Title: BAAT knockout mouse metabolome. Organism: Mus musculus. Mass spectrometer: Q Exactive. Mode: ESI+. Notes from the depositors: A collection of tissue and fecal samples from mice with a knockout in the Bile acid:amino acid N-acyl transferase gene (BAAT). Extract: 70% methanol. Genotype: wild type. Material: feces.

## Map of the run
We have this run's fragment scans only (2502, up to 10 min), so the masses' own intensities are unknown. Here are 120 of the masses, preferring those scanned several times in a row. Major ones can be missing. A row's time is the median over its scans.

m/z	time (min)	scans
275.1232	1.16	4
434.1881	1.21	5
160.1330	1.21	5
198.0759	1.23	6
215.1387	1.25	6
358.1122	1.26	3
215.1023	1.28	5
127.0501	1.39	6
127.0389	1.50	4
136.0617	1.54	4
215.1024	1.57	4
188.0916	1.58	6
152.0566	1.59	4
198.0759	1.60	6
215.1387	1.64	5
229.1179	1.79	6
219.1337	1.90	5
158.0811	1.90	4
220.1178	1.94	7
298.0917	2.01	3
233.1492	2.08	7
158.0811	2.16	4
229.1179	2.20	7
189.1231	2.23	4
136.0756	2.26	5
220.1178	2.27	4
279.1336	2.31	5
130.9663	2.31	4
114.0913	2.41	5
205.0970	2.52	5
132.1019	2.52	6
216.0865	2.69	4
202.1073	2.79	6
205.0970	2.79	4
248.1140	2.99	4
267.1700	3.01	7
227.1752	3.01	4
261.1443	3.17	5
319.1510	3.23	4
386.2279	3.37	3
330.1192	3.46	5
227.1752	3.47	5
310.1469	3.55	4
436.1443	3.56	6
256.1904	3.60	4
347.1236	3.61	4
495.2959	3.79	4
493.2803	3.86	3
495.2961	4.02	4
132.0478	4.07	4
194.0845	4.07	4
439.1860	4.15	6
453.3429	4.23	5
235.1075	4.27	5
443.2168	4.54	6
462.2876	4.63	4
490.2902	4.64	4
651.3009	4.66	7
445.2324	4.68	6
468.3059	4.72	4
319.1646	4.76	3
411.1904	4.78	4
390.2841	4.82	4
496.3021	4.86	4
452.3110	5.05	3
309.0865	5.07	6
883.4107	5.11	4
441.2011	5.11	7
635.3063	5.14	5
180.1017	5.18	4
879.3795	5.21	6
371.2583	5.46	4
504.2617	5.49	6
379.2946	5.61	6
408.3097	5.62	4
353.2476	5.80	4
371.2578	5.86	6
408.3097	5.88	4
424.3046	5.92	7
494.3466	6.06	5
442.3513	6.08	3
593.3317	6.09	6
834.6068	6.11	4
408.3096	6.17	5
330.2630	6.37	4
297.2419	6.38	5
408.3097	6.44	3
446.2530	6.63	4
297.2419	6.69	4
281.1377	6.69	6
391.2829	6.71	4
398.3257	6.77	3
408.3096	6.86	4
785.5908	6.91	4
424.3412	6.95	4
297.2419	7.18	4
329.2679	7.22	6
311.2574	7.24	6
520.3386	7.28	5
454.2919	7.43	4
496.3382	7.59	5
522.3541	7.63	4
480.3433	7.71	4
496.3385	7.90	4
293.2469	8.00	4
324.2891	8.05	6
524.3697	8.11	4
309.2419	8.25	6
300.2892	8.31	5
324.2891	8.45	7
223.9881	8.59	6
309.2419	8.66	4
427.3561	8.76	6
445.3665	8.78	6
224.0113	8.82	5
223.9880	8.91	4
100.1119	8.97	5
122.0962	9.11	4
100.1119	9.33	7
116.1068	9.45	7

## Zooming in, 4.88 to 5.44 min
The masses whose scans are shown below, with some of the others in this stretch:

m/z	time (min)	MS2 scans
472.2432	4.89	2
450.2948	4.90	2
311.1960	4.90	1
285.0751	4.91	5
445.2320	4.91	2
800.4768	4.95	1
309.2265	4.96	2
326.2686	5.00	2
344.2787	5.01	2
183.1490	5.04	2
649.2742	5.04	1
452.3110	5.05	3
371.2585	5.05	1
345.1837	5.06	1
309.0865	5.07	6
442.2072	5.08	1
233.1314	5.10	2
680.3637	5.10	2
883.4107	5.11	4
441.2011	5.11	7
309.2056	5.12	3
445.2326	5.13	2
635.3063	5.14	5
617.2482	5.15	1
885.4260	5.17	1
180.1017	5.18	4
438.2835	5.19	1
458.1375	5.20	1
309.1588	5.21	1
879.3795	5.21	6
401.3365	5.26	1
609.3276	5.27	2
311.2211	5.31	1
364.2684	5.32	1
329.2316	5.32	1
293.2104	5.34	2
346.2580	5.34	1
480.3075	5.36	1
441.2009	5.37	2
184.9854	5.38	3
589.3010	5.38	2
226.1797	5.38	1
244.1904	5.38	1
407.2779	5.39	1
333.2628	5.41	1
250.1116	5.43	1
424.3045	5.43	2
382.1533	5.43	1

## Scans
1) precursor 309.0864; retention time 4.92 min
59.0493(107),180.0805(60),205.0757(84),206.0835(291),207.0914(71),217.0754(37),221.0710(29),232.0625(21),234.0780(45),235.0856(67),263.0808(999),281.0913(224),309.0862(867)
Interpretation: [M+H]+ of C17H12N2O4, probably Flazin, O=C(O)c1cc2c([nH]c3ccccc32)c(-c2ccc(CO)o2)n1. Class: Harmala alkaloids.
Peaks: 180.0805: C13H10N+; 205.0757: C14H9N2+; 206.0835: C14H10N2+•; 207.0914: C14H11N2+; 235.0856: C15H11N2O+; 263.0808: C16H11N2O2+; 281.0913: C16H13N2O3+; 309.0862: C17H13N2O4+ (precursor)
Structure candidates for C17H12N2O4 [M+H]+, most likely first: Flazin, O=C(O)c1cc2c([nH]c3ccccc32)c(-c2ccc(CO)o2)n1, p=0.80; not listed, p=0.20

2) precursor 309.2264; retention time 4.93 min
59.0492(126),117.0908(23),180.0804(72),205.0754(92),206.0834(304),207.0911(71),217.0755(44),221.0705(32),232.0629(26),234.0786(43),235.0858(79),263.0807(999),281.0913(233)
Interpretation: Best ion formula, uncertain: C15H33O6+. Much of the strong signal is not assigned to this ion.

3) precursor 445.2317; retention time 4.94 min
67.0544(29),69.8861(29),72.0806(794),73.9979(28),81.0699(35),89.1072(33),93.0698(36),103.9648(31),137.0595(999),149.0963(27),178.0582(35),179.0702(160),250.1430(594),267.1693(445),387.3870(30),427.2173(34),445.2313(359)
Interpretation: Tentatively JBIR-94, COc1cc(CCC(=O)NCCCCNC(=O)CCc2ccc(O)c(OC)c2)ccc1O (C24H32N2O6, [M+H]+). Class: Phenols.
Peaks: 72.0806: C4H10N+; 137.0595: C8H9O2+; 179.0702: C10H11O3+; 250.1430: C14H20NO3+; 267.1693: C14H23N2O3+; 445.2313: C24H33N2O6+ (precursor)
Structure candidates for C24H32N2O6 [M+H]+, most likely first: JBIR-94, COc1cc(CCC(=O)NCCCCNC(=O)CCc2ccc(O)c(OC)c2)ccc1O, p=0.68; not listed, p=0.32

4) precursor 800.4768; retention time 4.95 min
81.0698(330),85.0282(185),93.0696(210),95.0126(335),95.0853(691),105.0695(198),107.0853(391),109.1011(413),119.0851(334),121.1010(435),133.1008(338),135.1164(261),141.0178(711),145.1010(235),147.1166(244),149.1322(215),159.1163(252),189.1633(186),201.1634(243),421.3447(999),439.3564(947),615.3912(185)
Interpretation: Ion C41H70NO14+, likely [M+NH4]+ of C41H66O14; structure open.
Peaks: 81.0698: C6H9+; 85.0282: C4H5O2+; 93.0696: C7H9+; 95.0126: C5H3O2+; 95.0853: C7H11+; 105.0695: C8H9+; 107.0853: C8H11+; 109.1011: C8H13+; 119.0851: C9H11+; 121.1010: C9H13+; 133.1008: C10H13+; 135.1164: C10H15+; 141.0178: C6H5O4+; 145.1010: C11H13+; 147.1166: C11H15+; 149.1322: C11H17+; 159.1163: C12H15+; 189.1633: C14H21+; 201.1634: C15H21+; 421.3447: C30H45O+; 439.3564: C30H47O2+

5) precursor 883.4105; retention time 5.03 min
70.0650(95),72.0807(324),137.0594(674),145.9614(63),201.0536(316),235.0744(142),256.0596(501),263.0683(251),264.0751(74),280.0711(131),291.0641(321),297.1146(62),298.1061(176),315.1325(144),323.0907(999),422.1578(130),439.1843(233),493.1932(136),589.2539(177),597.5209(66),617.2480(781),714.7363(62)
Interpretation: Fragments with one fitting formula: 72.0807 C4H10N+, 70.0650 C4H8N+. No confident formula. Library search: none.

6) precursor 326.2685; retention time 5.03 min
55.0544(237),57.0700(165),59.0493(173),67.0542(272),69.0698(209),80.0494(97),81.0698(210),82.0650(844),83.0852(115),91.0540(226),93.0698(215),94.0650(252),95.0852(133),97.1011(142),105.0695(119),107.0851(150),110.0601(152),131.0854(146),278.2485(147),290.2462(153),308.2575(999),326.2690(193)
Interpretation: A weak lead: SPB 19:3;O3, C19H35NO3, [M+H]+.
Peaks: 55.0544: C4H7+; 57.0700: C4H9+; 59.0493: C3H7O+; 67.0542: C5H7+; 69.0698: C5H9+; 80.0494: C5H6N+; 81.0698: C6H9+; 82.0650: C5H8N+; 83.0852: C6H11+; 91.0540: C7H7+; 93.0698: C7H9+; 94.0650: C6H8N+; 95.0852: C7H11+; 97.1011: C7H13+; 105.0695: C8H9+; 107.0851: C8H11+; 110.0601: C6H8NO+; 131.0854: C10H11+; 278.2485: C18H32NO+; 290.2462: C19H32NO+; 308.2575: C19H34NO2+; 326.2690: C19H36NO3+ (precursor)

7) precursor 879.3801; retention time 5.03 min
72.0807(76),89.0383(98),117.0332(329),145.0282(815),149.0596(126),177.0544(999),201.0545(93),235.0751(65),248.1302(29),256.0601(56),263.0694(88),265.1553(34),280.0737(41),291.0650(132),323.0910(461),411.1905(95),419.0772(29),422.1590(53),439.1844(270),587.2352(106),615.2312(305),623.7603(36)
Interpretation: Ion C48H55N4O12+, likely [M+H]+ of C48H54N4O12; structure open.
Peaks: 72.0807: C4H10N+; 89.0383: C7H5+; 117.0332: C8H5O+; 145.0282: C9H5O2+; 149.0596: C9H9O2+; 177.0544: C10H9O3+; 201.0545: C12H9O3+; 235.0751: C16H11O2+; 256.0601: C14H10NO4+; 263.0694: C17H11O3+; 411.1905: C23H27N2O5+; 422.1590: C24H24NO6+; 439.1844: C24H27N2O6+

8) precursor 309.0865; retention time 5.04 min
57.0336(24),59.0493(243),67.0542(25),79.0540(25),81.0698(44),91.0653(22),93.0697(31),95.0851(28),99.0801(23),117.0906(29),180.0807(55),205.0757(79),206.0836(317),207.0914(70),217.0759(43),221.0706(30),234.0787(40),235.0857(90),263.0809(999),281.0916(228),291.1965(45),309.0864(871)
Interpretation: [M+H]+ of C17H12N2O4, probably Flazin, O=C(O)c1cc2c([nH]c3ccccc32)c(-c2ccc(CO)o2)n1. Class: Harmala alkaloids.
Peaks: 180.0807: C13H10N+; 205.0757: C14H9N2+; 206.0836: C14H10N2+•; 207.0914: C14H11N2+; 217.0759: C15H9N2+; 235.0857: C15H11N2O+; 263.0809: C16H11N2O2+; 281.0916: C16H13N2O3+; 309.0864: C17H13N2O4+ (precursor)
Structure candidates for C17H12N2O4 [M+H]+, most likely first: Flazin, O=C(O)c1cc2c([nH]c3ccccc32)c(-c2ccc(CO)o2)n1, p=0.72; not listed, p=0.28

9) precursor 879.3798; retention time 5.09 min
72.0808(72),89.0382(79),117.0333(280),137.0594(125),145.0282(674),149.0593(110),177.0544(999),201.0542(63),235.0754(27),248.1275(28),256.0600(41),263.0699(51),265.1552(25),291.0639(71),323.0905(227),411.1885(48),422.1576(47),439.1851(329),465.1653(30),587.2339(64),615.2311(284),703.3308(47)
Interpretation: Ion C48H55N4O12+, likely [M+H]+ of C48H54N4O12; structure open.
Peaks: 72.0808: C4H10N+; 89.0382: C7H5+; 117.0333: C8H5O+; 137.0594: C8H9O2+; 145.0282: C9H5O2+; 149.0593: C9H9O2+; 177.0544: C10H9O3+; 201.0542: C12H9O3+; 256.0600: C14H10NO4+; 263.0699: C17H11O3+; 291.0639: C18H11O4+; 323.0905: C19H15O5+; 439.1851: C24H27N2O6+; 587.2339: C28H35N4O10+; 703.3308: C38H47N4O9+

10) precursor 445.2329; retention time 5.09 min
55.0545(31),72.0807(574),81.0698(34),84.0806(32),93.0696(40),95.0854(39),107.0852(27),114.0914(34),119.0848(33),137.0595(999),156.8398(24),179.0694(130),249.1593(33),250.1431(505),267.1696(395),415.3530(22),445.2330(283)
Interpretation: Tentatively JBIR-94, COc1cc(CCC(=O)NCCCCNC(=O)CCc2ccc(O)c(OC)c2)ccc1O (C24H32N2O6, [M+H]+). Class: Phenols.
Peaks: 72.0807: C4H10N+; 137.0595: C8H9O2+; 179.0694: C10H11O3+; 250.1431: C14H20NO3+; 267.1696: C14H23N2O3+; 445.2330: C24H33N2O6+ (precursor)
Structure candidates for C24H32N2O6 [M+H]+, most likely first: JBIR-94, COc1cc(CCC(=O)NCCCCNC(=O)CCc2ccc(O)c(OC)c2)ccc1O, p=0.68; not listed, p=0.32

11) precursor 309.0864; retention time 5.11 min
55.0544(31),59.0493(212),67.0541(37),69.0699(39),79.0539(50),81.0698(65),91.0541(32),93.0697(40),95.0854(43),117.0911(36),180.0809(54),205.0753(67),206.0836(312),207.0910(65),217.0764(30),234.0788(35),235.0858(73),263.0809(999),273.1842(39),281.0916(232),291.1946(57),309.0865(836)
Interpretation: [M+H]+ of C17H12N2O4, probably Flazin, O=C(O)c1cc2c([nH]c3ccccc32)c(-c2ccc(CO)o2)n1. Class: Harmala alkaloids.
Peaks: 79.0539: C6H7+; 180.0809: C13H10N+; 205.0753: C14H9N2+; 206.0836: C14H10N2+•; 207.0910: C14H11N2+; 235.0858: C15H11N2O+; 263.0809: C16H11N2O2+; 281.0916: C16H13N2O3+; 309.0865: C17H13N2O4+ (precursor)
Structure candidates for C17H12N2O4 [M+H]+, most likely first: Flazin, O=C(O)c1cc2c([nH]c3ccccc32)c(-c2ccc(CO)o2)n1, p=0.72; not listed, p=0.28

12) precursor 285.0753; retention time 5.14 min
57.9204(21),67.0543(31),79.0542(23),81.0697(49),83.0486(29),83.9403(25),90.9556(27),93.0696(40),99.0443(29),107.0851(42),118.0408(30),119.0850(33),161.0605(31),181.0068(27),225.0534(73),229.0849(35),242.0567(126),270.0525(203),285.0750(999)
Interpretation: [M+H]+ of C16H12O5; probably Glycitein, COc1cc2c(=O)c(-c3ccc(O)cc3)coc2cc1O or a near isomer. Class: Isoflavonoids.
Peaks: 67.0543: C5H7+; 79.0542: C6H7+; 83.0486: C5H7O+; 99.0443: C5H7O2+; 118.0408: C8H6O+•; 225.0534: C14H9O3+; 229.0849: C14H13O3+; 242.0567: C14H10O4+•; 270.0525: C15H10O5+•; 285.0750: C16H13O5+ (precursor)
Structure candidates for C16H12O5 [M+H]+, most likely first: Glycitein, COc1cc2c(=O)c(-c3ccc(O)cc3)coc2cc1O, p=0.44; biochanin A, COc1ccc(-c2coc3cc(O)cc(O)c3c2=O)cc1, p=0.06; COc1ccc(C=C2Oc3c(ccc(O)c3O)C2=O)cc1, p=0.06; not listed, p=0.44

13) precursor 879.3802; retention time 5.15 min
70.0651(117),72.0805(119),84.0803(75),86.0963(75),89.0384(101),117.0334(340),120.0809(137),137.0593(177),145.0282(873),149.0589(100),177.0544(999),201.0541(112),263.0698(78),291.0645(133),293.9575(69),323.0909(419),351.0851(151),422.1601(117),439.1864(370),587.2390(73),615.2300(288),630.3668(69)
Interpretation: Ion C48H55N4O12+, likely [M+H]+ of C48H54N4O12; structure open.
Peaks: 70.0651: C4H8N+; 72.0805: C4H10N+; 84.0803: C5H10N+; 86.0963: C5H12N+; 89.0384: C7H5+; 117.0334: C8H5O+; 120.0809: C8H10N+; 137.0593: C8H9O2+; 145.0282: C9H5O2+; 149.0589: C9H9O2+; 177.0544: C10H9O3+; 201.0541: C12H9O3+; 263.0698: C17H11O3+; 291.0645: C18H11O4+; 351.0851: C20H15O6+; 422.1601: C24H24NO6+; 439.1864: C24H27N2O6+; 587.2390: C33H35N2O8+; 615.2300: C29H35N4O11+; 630.3668: C41H48N3O3+

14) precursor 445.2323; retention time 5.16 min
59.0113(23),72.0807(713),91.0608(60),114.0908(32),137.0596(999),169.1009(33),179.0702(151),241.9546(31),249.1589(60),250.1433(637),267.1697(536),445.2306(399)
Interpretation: Tentatively JBIR-94, COc1cc(CCC(=O)NCCCCNC(=O)CCc2ccc(O)c(OC)c2)ccc1O (C24H32N2O6, [M+H]+). Class: Phenols.
Peaks: 72.0807: C4H10N+; 137.0596: C8H9O2+; 179.0702: C10H11O3+; 249.1589: C14H21N2O2+; 250.1433: C14H20NO3+; 267.1697: C14H23N2O3+; 445.2306: C24H33N2O6+ (precursor)
Structure candidates for C24H32N2O6 [M+H]+, most likely first: JBIR-94, COc1cc(CCC(=O)NCCCCNC(=O)CCc2ccc(O)c(OC)c2)ccc1O, p=0.69; not listed, p=0.31

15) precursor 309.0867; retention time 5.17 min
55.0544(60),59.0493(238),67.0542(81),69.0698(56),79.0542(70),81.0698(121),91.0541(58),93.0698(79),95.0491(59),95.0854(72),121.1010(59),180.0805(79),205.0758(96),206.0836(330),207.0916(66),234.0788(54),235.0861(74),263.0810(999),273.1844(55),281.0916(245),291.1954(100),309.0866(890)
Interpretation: [M+H]+ of C17H12N2O4, probably Flazin, O=C(O)c1cc2c([nH]c3ccccc32)c(-c2ccc(CO)o2)n1. Class: Harmala alkaloids.
Peaks: 67.0542: C5H7+; 79.0542: C6H7+; 91.0541: C7H7+; 95.0491: C6H7O+; 180.0805: C13H10N+; 205.0758: C14H9N2+; 206.0836: C14H10N2+•; 207.0916: C14H11N2+; 235.0861: C15H11N2O+; 263.0810: C16H11N2O2+; 281.0916: C16H13N2O3+; 309.0866: C17H13N2O4+ (precursor)
Structure candidates for C17H12N2O4 [M+H]+, most likely first: Flazin, O=C(O)c1cc2c([nH]c3ccccc32)c(-c2ccc(CO)o2)n1, p=0.71; not listed, p=0.29

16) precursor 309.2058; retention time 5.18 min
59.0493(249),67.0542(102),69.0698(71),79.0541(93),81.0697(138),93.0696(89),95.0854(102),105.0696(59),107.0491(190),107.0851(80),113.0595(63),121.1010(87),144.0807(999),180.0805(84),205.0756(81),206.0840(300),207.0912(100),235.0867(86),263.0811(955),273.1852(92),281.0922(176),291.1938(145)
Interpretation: Ion formula C18H29O4+; adduct and structure open. A better scan would help confirm this. Much of the strong signal is not assigned to this ion.

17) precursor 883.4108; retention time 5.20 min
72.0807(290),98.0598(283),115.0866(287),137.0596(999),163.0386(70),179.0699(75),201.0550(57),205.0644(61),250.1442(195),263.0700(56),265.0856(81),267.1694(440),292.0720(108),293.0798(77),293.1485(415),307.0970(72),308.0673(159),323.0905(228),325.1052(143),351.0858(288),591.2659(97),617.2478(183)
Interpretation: Best ion formula, uncertain: C48H59N4O12+.
Peaks: 72.0807: C4H10N+; 98.0598: C5H8NO+; 115.0866: C5H11N2O+; 137.0596: C8H9O2+; 163.0386: C9H7O3+; 179.0699: C10H11O3+; 201.0550: C12H9O3+; 205.0644: C15H9O+; 250.1442: C14H20NO3+; 263.0700: C17H11O3+; 265.0856: C17H13O3+; 267.1694: C14H23N2O3+; 292.0720: C16H10N3O3+; 293.0798: C18H13O4+; 293.1485: C15H21N2O4+; 323.0905: C19H15O5+; 591.2659: C28H39N4O10+; 617.2478: C34H37N2O9+

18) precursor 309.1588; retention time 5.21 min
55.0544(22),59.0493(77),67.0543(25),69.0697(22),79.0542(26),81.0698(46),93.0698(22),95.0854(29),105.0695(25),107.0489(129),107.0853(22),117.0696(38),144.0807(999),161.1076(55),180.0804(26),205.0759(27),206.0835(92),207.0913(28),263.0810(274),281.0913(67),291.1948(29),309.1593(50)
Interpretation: Ion C19H21N2O2+, likely [M+H]+ of C19H20N2O2; structure open. Class: Indoles and derivatives.
Peaks: 59.0493: C3H7O+; 81.0698: C6H9+; 107.0489: C7H7O+; 144.0807: C10H10N+; 161.1076: C10H13N2+; 309.1593: C19H21N2O2+ (precursor)
Structure candidates for C19H20N2O2 [M+H]+, most likely first: 3-(4-hydroxyphenyl)-N-[2-(1H-indol-3-yl)ethyl]propanamide, O=C(CCc1ccc(O)cc1)NCCc1c[nH]c2ccccc12 (in silico), p=0.17; not listed, p=0.83

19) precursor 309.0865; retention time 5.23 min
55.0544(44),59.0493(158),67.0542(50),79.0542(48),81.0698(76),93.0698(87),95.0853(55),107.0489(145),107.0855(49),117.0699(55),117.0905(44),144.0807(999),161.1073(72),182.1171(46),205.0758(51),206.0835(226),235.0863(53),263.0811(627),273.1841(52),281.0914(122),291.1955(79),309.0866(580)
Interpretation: Ion C17H13N2O4+, likely [M+H]+ of C17H12N2O4; structure open.

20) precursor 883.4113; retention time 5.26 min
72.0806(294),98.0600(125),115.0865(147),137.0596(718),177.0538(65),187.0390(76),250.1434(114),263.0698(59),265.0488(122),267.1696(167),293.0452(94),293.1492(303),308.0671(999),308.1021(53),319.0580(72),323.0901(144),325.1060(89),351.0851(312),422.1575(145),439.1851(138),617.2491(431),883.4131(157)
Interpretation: Best ion formula, uncertain: C48H59N4O12+.
Peaks: 72.0806: C4H10N+; 98.0600: C5H8NO+; 115.0865: C5H11N2O+; 137.0596: C8H9O2+; 177.0538: C10H9O3+; 187.0390: C11H7O3+; 250.1434: C14H20NO3+; 263.0698: C17H11O3+; 265.0488: C16H9O4+; 267.1696: C14H23N2O3+; 293.1492: C15H21N2O4+; 308.1021: C17H14N3O3+; 323.0901: C19H15O5+; 325.1060: C19H17O5+; 351.0851: C20H15O6+; 439.1851: C24H27N2O6+; 617.2491: C34H37N2O9+; 883.4131: C48H59N4O12+ (precursor)

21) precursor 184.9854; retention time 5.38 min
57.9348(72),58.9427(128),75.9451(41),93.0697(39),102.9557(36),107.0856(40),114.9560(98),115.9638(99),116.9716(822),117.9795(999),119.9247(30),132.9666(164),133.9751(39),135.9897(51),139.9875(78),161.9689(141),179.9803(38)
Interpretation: Reads as inorganic or metal-containing ion.

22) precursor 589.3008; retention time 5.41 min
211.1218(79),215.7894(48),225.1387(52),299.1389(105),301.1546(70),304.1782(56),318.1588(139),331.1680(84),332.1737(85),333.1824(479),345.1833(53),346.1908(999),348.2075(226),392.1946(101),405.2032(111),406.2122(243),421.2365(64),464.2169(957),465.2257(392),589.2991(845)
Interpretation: Ion C33H41N4O6+, likely [M+H]+ of C33H40N4O6; structure open. Class: Tetrapyrroles and derivatives.
Peaks: 211.1218: C14H15N2+; 225.1387: C15H17N2+; 299.1389: C17H19N2O3+; 301.1546: C17H21N2O3+; 318.1588: C20H20N3O+; 331.1680: C23H23O2+; 333.1824: C21H23N3O+•; 345.1833: C24H25O2+; 346.1908: C22H24N3O+; 348.2075: C22H26N3O+; 392.1946: C23H26N3O3+; 405.2032: C24H27N3O3+•; 406.2122: C24H28N3O3+; 464.2169: C26H30N3O5+; 465.2257: C28H33O6+; 589.2991: C33H41N4O6+ (precursor)
Structure candidates for C33H40N4O6 [M+H]+, most likely first: CC=C1C(=CC2=NC(=Cc3[nH]c(CC4NC(=O)C(CC)=C4C)c(C)c3CCC(=O)O)C(CCC(=O)O)=C2C)NC(=O)C1C (in silico), p=0.10; not listed, p=0.90

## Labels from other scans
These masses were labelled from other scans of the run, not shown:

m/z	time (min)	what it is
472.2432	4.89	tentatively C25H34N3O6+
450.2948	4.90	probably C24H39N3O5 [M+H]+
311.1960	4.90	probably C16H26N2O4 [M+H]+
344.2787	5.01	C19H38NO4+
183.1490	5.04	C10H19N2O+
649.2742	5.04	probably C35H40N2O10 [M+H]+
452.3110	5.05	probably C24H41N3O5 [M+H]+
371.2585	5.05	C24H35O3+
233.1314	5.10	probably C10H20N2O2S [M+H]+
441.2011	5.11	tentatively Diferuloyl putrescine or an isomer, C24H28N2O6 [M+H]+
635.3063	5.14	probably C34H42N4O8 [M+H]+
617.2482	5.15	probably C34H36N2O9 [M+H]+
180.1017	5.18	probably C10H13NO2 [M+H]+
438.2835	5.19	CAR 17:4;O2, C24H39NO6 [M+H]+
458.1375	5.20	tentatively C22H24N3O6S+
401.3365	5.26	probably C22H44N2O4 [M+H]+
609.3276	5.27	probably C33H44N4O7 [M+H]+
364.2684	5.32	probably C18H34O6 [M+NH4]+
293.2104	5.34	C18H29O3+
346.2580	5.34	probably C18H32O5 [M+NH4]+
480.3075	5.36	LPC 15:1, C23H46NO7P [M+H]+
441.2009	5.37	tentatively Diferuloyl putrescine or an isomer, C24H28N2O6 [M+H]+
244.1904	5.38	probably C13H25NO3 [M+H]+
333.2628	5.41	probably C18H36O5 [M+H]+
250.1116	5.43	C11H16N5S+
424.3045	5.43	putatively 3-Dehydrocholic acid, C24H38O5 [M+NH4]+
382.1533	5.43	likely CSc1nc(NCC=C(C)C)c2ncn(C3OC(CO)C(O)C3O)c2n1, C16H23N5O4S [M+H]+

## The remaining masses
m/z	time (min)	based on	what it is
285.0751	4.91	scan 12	likely Glycitein or an isomer, C16H12O5 [M+H]+
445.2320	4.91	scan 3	tentatively JBIR-94, C24H32N2O6 [M+H]+
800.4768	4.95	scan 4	probably C41H66O14 [M+NH4]+
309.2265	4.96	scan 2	tentatively C15H33O6+ (the spectrum may be mixed)
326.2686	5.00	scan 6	tentatively SPB 19:3;O3, C19H35NO3 [M+H]+
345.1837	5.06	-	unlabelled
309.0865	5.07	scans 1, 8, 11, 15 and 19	likely Flazin, C17H12N2O4 [M+H]+
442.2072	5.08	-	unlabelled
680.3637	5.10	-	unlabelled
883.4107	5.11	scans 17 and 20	tentatively C48H59N4O12+
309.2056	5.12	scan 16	probably C18H29O4+ (the spectrum may be mixed)
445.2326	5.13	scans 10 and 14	tentatively JBIR-94, C24H32N2O6 [M+H]+
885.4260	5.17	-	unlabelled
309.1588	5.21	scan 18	probably C19H20N2O2 [M+H]+
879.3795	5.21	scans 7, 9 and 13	probably C48H54N4O12 [M+H]+
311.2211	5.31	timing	probably [M+H-2H2O]+ of the molecule that gives 364.2684 (C18H34O6)
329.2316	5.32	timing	probably [M+H-H2O]+ of the molecule that gives 364.2684 (C18H34O6)
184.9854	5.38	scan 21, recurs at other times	probably an inorganic or metal-containing ion (perhaps background, or a peak's tail)
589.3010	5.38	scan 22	probably C33H40N4O6 [M+H]+
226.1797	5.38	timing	probably [M+H-H2O]+ of the molecule that gives 244.1904 (C13H25NO3)
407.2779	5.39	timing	probably [M+H]+ of the molecule that gives 424.3045 (putatively 3-Dehydrocholic acid)

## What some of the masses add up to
- At 5.32 min, 3 masses probably come from one molecule, C18H34O6: 364.2684 [M+NH4]+, 329.2316 [M+H-H2O]+ and 311.2211 [M+H-2H2O]+.
- At 5.38 min, 2 masses probably come from one molecule, C13H25NO3: 244.1904 [M+H]+ and 226.1797 [M+H-H2O]+.
- At 5.43 min, 2 masses probably come from one molecule, putatively 3-Dehydrocholic acid (C24H38O5): 424.3045 [M+NH4]+ and 407.2779 [M+H]+.